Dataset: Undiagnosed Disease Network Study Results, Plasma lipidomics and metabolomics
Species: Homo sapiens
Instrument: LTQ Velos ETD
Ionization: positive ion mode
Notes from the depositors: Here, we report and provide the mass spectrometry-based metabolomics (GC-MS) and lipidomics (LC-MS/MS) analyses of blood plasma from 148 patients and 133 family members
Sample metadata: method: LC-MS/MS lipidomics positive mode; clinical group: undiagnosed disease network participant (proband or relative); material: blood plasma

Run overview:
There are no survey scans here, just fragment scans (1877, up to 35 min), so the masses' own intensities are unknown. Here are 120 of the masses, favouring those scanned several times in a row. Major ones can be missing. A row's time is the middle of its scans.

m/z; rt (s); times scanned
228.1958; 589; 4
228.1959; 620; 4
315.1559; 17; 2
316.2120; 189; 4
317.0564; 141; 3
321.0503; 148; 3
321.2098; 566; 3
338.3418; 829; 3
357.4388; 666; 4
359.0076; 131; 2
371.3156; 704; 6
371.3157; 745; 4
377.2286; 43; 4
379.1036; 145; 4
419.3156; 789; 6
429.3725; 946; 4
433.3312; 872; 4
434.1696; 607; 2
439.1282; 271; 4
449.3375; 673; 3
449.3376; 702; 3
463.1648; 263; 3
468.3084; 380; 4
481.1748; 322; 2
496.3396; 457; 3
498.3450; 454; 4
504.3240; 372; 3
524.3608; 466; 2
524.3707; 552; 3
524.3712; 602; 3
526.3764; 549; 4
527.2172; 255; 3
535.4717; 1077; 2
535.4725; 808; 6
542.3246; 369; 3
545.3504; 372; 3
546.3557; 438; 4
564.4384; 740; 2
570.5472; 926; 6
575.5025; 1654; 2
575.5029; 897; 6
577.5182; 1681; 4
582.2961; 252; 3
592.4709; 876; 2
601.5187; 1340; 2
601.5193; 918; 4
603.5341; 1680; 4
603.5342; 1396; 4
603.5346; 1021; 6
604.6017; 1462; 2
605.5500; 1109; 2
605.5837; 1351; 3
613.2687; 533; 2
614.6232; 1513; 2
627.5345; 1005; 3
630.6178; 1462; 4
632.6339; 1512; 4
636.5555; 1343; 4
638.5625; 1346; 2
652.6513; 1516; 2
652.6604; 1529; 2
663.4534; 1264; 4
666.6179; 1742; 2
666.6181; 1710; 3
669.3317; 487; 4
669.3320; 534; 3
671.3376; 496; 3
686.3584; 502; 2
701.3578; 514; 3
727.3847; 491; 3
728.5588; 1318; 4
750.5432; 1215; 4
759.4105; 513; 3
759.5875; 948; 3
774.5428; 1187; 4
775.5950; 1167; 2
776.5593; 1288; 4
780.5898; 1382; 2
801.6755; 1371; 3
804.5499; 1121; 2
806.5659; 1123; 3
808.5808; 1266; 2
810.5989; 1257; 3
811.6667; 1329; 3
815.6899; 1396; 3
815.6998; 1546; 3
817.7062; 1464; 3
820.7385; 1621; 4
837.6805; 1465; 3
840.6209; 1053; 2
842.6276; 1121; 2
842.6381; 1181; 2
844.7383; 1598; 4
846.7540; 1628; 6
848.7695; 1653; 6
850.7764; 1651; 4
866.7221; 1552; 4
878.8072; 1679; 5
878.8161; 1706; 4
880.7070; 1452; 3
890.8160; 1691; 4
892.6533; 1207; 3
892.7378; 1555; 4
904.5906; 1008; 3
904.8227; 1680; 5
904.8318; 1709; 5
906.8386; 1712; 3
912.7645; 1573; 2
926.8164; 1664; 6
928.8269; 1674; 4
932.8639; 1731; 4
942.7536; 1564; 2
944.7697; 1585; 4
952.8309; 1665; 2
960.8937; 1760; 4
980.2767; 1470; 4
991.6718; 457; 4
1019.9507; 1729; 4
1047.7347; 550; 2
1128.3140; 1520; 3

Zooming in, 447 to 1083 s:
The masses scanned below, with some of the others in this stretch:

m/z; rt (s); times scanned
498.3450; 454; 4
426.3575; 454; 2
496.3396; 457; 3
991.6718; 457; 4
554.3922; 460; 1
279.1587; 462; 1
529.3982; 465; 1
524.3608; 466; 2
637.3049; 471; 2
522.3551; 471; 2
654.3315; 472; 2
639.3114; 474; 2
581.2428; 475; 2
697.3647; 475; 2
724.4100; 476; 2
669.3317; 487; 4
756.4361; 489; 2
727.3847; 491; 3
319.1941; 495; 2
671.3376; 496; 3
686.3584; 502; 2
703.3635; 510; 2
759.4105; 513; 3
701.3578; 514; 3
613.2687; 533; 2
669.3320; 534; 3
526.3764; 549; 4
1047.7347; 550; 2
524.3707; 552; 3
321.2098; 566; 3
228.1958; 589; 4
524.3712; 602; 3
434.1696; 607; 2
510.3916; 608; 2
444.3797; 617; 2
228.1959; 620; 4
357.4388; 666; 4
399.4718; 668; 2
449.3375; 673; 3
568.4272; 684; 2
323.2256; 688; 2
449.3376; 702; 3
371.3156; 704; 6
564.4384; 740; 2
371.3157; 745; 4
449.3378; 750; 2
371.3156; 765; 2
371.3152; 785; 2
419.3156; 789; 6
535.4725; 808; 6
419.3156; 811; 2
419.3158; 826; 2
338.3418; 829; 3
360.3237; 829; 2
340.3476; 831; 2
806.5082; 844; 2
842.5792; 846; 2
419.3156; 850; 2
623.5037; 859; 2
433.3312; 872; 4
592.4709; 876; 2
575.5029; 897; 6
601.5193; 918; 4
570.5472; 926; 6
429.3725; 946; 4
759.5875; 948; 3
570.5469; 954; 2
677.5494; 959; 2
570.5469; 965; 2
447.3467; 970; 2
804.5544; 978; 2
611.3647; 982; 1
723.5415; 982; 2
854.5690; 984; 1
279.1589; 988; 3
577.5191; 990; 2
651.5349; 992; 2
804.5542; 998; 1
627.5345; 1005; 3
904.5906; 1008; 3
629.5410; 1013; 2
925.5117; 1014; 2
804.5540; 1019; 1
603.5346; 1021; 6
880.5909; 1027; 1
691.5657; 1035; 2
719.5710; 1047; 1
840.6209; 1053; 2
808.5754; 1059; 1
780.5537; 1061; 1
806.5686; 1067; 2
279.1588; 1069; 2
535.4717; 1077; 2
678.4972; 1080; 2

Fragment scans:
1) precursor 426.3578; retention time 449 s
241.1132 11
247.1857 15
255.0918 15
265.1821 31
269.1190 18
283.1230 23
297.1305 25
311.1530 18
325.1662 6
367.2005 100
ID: Composition C25H48NO4+; not identified further. A better scan would help confirm this. Some main peaks are unassigned, so the spectrum may be mixed.

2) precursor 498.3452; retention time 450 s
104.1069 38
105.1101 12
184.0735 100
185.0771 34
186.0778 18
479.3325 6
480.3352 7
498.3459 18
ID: Best ion formula, uncertain: C24H51NO7P+. Estimated probability 0.88. Class: Glycerophospholipids. What was isolated is the M+2 isotope of that ion.

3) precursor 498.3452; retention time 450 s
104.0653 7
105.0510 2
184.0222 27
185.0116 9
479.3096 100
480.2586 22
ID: Best ion formula, uncertain: C24H51NO7P+. What was isolated is the M+2 isotope of that ion.

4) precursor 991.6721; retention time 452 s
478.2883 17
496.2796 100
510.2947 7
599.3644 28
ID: Composition C48H101N2O14P2+; not identified further. A better scan would help confirm this. Estimated probability 0.96.
Assigned peaks:
  496.2796 = C19H48NO9P2+
  510.2947 = C20H50NO9P2+

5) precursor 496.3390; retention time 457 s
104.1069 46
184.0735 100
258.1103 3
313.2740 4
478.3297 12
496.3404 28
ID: Fragments are those of a lysophosphatidylcholine. Mass fits LPC 16:0, C24H50NO7P, as [M+H]+.
Assigned peaks:
  104.1069 = C5H14NO+
  184.0735 = C5H15NO4P+
  313.2740 = C19H37O3+
  478.3297 = C24H49NO6P+ (loss of H2O)
  496.3404 = C24H51NO7P+ (precursor)

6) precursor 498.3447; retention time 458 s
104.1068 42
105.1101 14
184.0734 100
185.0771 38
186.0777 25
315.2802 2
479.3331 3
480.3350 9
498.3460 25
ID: Best ion formula, uncertain: C24H51NO7P+. What was isolated is the M+2 isotope of that ion. Estimated probability 0.57.

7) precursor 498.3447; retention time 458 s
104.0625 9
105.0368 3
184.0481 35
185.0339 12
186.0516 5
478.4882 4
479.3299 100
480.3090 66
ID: Best ion formula, uncertain: C27H48NO7+. A better scan would help confirm this. Some main peaks are unassigned, so the spectrum may be mixed.

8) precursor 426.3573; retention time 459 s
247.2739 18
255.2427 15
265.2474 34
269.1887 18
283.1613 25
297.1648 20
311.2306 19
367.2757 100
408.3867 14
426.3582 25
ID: Best ion formula, uncertain: C25H48NO4+. A better scan would help confirm this. Some main peaks are unassigned, so the spectrum may be mixed.

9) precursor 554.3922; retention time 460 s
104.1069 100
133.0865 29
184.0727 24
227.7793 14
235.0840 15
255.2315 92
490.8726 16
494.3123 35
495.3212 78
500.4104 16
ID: Best ion formula, uncertain: C26H57N3O7P+. A better scan would help confirm this. Estimated probability 0.67.
Assigned peaks:
  104.1069 = C5H14NO+
  235.0840 = C8H16N2O4P+
  255.2315 = C16H31O2+
  495.3212 = C23H48N2O7P+ (loss of C3H9N)

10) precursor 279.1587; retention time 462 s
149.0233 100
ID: [M+H]+ of C16H22O4; a weak lead is Dibutyl phthalate, CCCCOC(=O)c1ccccc1C(=O)OCCCC or something close to it. Estimated probability 0.52.
Assigned peaks:
  149.0233 = C8H5O3+

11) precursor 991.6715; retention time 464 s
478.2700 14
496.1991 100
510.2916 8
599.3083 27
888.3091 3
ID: Appears at about the same time as scan 5, and the two masses fit one molecule, C24H50NO7P, as [M+H]+ there and [2M+H]+ here. That would make the ion C48H101N2O14P2+.

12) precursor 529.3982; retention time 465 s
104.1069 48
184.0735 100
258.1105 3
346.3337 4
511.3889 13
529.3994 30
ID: Candidate ion formulas, none certain: C25H58N2O7P+, score 0.51. Assuming C25H58N2O7P+: assigned ions: 511.3889 C25H56N2O6P+, 184.0735 C5H15NO4P+, 104.1069 C5H14NO+. Precursor loses H2O to 511.3889.

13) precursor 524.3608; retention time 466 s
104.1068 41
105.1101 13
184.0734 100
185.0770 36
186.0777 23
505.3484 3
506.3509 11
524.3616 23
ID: Composition C26H53NO7P+; not identified further. What was isolated is the M+2 isotope of that ion. Estimated probability 0.92.

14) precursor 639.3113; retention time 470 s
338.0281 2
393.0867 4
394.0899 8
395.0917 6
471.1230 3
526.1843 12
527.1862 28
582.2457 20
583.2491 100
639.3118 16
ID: Candidate ion formulas, none certain: C31H47N2O12+, score 0.14. Precursor loses C4H8 to 583.2491.

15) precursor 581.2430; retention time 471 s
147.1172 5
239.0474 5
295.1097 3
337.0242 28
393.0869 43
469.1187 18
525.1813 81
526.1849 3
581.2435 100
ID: Precursor loses C4H8 to 525.1813. Low-mass fragments fit 147.1172 C11H15+.

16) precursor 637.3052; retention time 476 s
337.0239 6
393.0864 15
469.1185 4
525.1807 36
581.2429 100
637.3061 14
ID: Best ion formula, uncertain: C33H51O8P2+. This ion alone may not settle the call. Estimated probability 0.73.
Assigned peaks:
  337.0239 = C11H15O8P2+
  393.0864 = C15H23O8P2+
  469.1185 = C21H27O8P2+
  525.1807 = C25H35O8P2+
  581.2429 = C29H43O8P2+ (loss of C4H8)
  637.3061 = C33H51O8P2+ (precursor)

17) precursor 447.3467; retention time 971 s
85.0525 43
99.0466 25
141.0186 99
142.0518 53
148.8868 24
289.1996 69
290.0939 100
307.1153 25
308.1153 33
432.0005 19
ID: Best ion formula, uncertain: C28H47O4+. A better scan would help confirm this. Some main peaks are unassigned, so the spectrum may be mixed.

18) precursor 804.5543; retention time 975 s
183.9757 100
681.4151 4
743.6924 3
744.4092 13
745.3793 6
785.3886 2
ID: Best ion formula, uncertain: C46H79NO8P+. A better scan would help confirm this.

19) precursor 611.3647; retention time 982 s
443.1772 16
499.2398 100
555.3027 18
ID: Best ion formula, uncertain: C40H52O3P+. Estimated probability 0.66.
Assigned peaks:
  443.1772 = C28H28O3P+
  499.2398 = C32H36O3P+
  555.3027 = C36H44O3P+ (loss of C4H8)
Possible structures for C40H51O3P [M+H]+ (probability):
  CC(C)(C)c1ccc(OP(Oc2ccc(-c3ccccc3)cc2)Oc2ccc(C(C)(C)C)cc2C(C)(C)C)c(C(C)(C)C)c1 (in silico): 0.10
  none of these: 0.90

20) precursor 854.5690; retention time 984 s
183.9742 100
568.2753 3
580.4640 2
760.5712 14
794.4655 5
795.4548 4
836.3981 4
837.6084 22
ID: Best ion formula, uncertain: C50H81NO8P+. A better scan would help confirm this. Some main peaks are unassigned, so the spectrum may be mixed.

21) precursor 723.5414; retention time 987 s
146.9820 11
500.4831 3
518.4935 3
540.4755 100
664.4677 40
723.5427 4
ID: A weak lead: SM 34:2;O2, C39H77N2O6P, [M+Na]+. Estimated probability 0.55.
Assigned peaks:
  146.9820 = C2H5NaO4P+
  664.4677 = C36H68NNaO6P+ (loss of C3H9N)
  723.5427 = C39H77N2NaO6P+ (precursor)

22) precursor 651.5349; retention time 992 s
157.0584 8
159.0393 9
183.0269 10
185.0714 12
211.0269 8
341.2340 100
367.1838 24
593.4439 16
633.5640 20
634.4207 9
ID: Composition C43H71O4+; not identified further. A better scan would help confirm this. Some main peaks are unassigned, so the spectrum may be mixed.

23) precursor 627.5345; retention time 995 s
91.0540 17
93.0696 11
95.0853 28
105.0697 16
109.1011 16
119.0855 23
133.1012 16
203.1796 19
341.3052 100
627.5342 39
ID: Best ion formula, uncertain: C41H71O4+.
Assigned peaks:
  91.0540 = C7H7+
  93.0696 = C7H9+
  95.0853 = C7H11+
  105.0697 = C8H9+
  109.1011 = C8H13+
  119.0855 = C9H11+
  133.1012 = C10H13+
  203.1796 = C15H23+
  341.3052 = C21H41O3+
  627.5342 = C41H71O4+ (precursor)

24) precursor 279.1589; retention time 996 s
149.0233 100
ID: Likely formula C16H22O4 ([M+H]+, ion C16H23O4+). A better scan would help confirm this. Estimated probability 0.73.
Assigned peaks:
  149.0233 = C8H5O3+
Possible structures for C16H22O4 [M+H]+ (probability):
  Dibutyl phthalate, CCCCOC(=O)c1ccccc1C(=O)OCCCC: 0.25
  Diisobutyl phthalate, CC(C)COC(=O)c1ccccc1C(=O)OCC(C)C: 0.04
  Octyl hydrogen phthalate, CCCCCCCCOC(=O)c1ccccc1C(=O)O: 0.04
  none of these: 0.67

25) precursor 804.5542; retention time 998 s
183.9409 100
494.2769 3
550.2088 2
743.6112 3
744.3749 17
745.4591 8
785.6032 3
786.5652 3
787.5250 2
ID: Best ion formula, uncertain: C46H79NO8P+. A better scan would help confirm this. Estimated probability 0.70.

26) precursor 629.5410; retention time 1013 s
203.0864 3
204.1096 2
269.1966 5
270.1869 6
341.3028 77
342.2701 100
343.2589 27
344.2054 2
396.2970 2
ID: Best ion formula, uncertain: C41H71O4+. What was isolated is the M+2 isotope of that ion.

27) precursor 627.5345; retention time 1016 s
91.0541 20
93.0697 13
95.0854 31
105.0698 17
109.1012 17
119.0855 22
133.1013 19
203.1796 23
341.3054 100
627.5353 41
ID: Best ion formula, uncertain: C41H71O4+.
Assigned peaks:
  91.0541 = C7H7+
  93.0697 = C7H9+
  95.0854 = C7H11+
  105.0698 = C8H9+
  109.1012 = C8H13+
  119.0855 = C9H11+
  133.1013 = C10H13+
  203.1796 = C15H23+
  341.3054 = C21H41O3+
  627.5353 = C41H71O4+ (precursor)

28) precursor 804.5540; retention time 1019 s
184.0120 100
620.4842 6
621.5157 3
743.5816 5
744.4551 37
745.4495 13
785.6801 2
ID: Best ion formula, uncertain: C46H79NO8P+. A better scan would help confirm this.

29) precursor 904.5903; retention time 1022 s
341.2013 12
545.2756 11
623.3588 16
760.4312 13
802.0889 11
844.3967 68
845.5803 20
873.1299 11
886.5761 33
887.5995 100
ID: Best ion formula, uncertain: C47H87NO13P+.

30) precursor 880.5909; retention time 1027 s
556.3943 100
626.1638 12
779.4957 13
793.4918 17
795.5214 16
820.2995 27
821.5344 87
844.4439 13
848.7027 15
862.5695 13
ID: Best ion formula, uncertain: C45H87NO13P+. A better scan would help confirm this.

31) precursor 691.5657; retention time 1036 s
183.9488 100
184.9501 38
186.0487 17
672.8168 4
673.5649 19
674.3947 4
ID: Likely inorganic or metal-containing ion. Estimated probability 0.80.

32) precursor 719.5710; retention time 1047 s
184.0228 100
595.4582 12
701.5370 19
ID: Best ion formula, uncertain: C39H80N2O7P+. A better scan would help confirm this.

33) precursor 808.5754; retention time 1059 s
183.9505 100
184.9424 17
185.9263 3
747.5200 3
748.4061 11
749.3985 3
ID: Best ion formula, uncertain: C46H81NO8P+. What was isolated is the M+2 isotope of that ion.

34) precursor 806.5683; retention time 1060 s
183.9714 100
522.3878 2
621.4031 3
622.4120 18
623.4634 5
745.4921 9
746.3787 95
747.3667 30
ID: Best ion formula, uncertain: C46H81NO8P+. Some main peaks are unassigned, so the spectrum may be mixed.

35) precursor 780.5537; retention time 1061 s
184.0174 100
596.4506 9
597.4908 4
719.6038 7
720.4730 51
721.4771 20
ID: Best ion formula, uncertain: C44H79NO8P+.

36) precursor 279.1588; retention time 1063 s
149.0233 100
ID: Likely formula C16H22O4 ([M+H]+, ion C16H23O4+). Estimated probability 0.77.
Assigned peaks:
  149.0233 = C8H5O3+
Possible structures for C16H22O4 [M+H]+ (probability):
  Diisobutyl phthalate, CC(C)COC(=O)c1ccccc1C(=O)OCC(C)C: 0.27
  Dibutyl phthalate, CCCCOC(=O)c1ccccc1C(=O)OCCCC: 0.07
  Octyl hydrogen phthalate, CCCCCCCCOC(=O)c1ccccc1C(=O)O: 0.06
  none of these: 0.60

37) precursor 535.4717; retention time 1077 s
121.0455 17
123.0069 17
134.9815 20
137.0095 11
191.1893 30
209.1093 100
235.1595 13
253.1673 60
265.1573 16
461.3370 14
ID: Composition C34H63O4+; not identified further. A better scan would help confirm this. Some main peaks are unassigned, so the spectrum may be mixed.

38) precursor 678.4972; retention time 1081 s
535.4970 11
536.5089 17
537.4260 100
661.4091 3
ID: Likely the lipid PE 31:1 (C36H70NO8P, [M+H]+). What was isolated is the M+2 isotope of that ion. Estimated probability 0.75.

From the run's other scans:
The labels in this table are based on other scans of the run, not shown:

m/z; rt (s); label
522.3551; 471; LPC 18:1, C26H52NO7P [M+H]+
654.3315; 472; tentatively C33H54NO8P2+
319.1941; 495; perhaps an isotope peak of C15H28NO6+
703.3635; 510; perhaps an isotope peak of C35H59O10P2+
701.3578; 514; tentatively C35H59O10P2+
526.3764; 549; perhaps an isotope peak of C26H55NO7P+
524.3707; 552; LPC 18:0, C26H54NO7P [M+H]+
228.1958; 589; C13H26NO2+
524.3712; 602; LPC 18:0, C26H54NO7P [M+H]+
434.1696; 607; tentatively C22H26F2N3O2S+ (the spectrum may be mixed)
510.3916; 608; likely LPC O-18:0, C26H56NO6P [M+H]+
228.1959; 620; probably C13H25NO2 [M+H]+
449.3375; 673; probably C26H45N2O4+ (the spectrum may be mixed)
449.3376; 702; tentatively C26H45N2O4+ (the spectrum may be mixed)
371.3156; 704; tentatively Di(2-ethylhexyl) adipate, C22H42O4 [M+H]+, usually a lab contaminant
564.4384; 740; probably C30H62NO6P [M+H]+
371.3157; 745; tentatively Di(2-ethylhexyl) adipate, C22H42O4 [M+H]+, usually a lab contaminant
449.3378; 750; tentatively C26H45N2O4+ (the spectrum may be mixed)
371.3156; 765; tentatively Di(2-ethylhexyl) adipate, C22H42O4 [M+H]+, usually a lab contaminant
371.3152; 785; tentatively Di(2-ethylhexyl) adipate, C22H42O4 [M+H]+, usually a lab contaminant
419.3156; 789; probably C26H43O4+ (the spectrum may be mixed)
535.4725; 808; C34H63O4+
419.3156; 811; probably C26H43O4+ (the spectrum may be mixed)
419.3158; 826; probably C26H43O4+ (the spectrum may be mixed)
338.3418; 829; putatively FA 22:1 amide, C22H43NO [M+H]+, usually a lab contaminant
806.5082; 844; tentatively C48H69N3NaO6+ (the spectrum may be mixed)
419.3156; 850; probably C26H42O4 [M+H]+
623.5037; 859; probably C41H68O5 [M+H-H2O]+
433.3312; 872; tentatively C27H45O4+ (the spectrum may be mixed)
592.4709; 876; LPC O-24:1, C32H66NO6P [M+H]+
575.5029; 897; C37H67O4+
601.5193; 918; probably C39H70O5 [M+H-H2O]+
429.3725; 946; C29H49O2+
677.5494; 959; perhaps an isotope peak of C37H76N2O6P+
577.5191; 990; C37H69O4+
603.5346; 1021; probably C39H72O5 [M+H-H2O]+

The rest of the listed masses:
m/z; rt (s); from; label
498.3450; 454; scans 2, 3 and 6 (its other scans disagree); perhaps an isotope peak of C24H51NO7P+
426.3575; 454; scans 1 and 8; probably C25H48NO4+ (the spectrum may be mixed)
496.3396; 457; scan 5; LPC 16:0, C24H50NO7P [M+H]+
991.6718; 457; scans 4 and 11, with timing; probably [2M+H]+ of the molecule that gives 496.3396 (LPC 16:0)
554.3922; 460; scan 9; tentatively C26H57N3O7P+
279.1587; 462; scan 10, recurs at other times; tentatively Dibutyl phthalate or an isomer, C16H22O4 [M+H]+, usually a lab contaminant (perhaps background, or a peak's tail)
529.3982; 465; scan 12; unknown
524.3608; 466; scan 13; perhaps an isotope peak of C26H53NO7P+
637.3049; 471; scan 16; tentatively C33H51O8P2+
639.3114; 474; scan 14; unknown
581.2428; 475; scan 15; unknown
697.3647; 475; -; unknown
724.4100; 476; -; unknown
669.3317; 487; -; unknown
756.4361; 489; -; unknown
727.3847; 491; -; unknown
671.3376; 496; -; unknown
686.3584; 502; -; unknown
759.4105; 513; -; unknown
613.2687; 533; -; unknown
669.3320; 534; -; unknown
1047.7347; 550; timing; probably [2M+H]+ of the molecule that gives 524.3707 (LPC 18:0)
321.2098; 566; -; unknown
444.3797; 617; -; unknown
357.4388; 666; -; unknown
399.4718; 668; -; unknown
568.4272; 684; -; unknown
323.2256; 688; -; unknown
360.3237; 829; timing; probably [M+Na]+ of the molecule that gives 338.3418 (putatively FA 22:1 amide), usually a lab contaminant
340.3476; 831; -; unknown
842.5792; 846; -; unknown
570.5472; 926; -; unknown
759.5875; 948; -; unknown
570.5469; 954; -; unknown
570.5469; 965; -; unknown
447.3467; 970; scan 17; tentatively C28H47O4+ (the spectrum may be mixed)
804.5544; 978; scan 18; tentatively C46H79NO8P+
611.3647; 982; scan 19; tentatively C40H52O3P+
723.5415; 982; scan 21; tentatively SM 34:2;O2, C39H77N2O6P [M+Na]+
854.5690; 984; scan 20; tentatively C50H81NO8P+ (the spectrum may be mixed)
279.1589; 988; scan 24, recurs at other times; probably C16H22O4 [M+H]+ (perhaps background, or a peak's tail)
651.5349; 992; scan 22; probably C43H71O4+ (the spectrum may be mixed)
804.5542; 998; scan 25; tentatively C46H79NO8P+
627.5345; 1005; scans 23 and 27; tentatively C41H71O4+
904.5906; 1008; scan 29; tentatively C47H87NO13P+
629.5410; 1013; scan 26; perhaps an isotope peak of C41H71O4+
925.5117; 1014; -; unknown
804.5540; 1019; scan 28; tentatively C46H79NO8P+
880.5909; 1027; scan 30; tentatively C45H87NO13P+
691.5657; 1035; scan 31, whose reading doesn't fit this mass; unknown
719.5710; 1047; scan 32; tentatively C39H80N2O7P+
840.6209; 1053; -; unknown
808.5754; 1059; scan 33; perhaps an isotope peak of C46H81NO8P+
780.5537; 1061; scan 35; tentatively C44H79NO8P+
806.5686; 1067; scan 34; tentatively C46H81NO8P+ (the spectrum may be mixed)
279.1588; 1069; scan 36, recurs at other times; probably C16H22O4 [M+H]+ (perhaps background, or a peak's tail)
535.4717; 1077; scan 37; probably C34H63O4+ (the spectrum may be mixed)
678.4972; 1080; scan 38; perhaps an isotope peak of C36H71NO8P+

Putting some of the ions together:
- At 457 s, 2 masses probably come from one molecule, LPC 16:0 (C24H50NO7P): 496.3396 [M+H]+ and 991.6718 [2M+H]+.
- At 552 s, 2 masses probably come from one molecule, LPC 18:0 (C26H54NO7P): 524.3707 [M+H]+ and 1047.7347 [2M+H]+.
- At 829 s, 2 masses probably come from one molecule, putatively FA 22:1 amide (C22H43NO), usually a lab contaminant: 338.3418 [M+H]+ and 360.3237 [M+Na]+.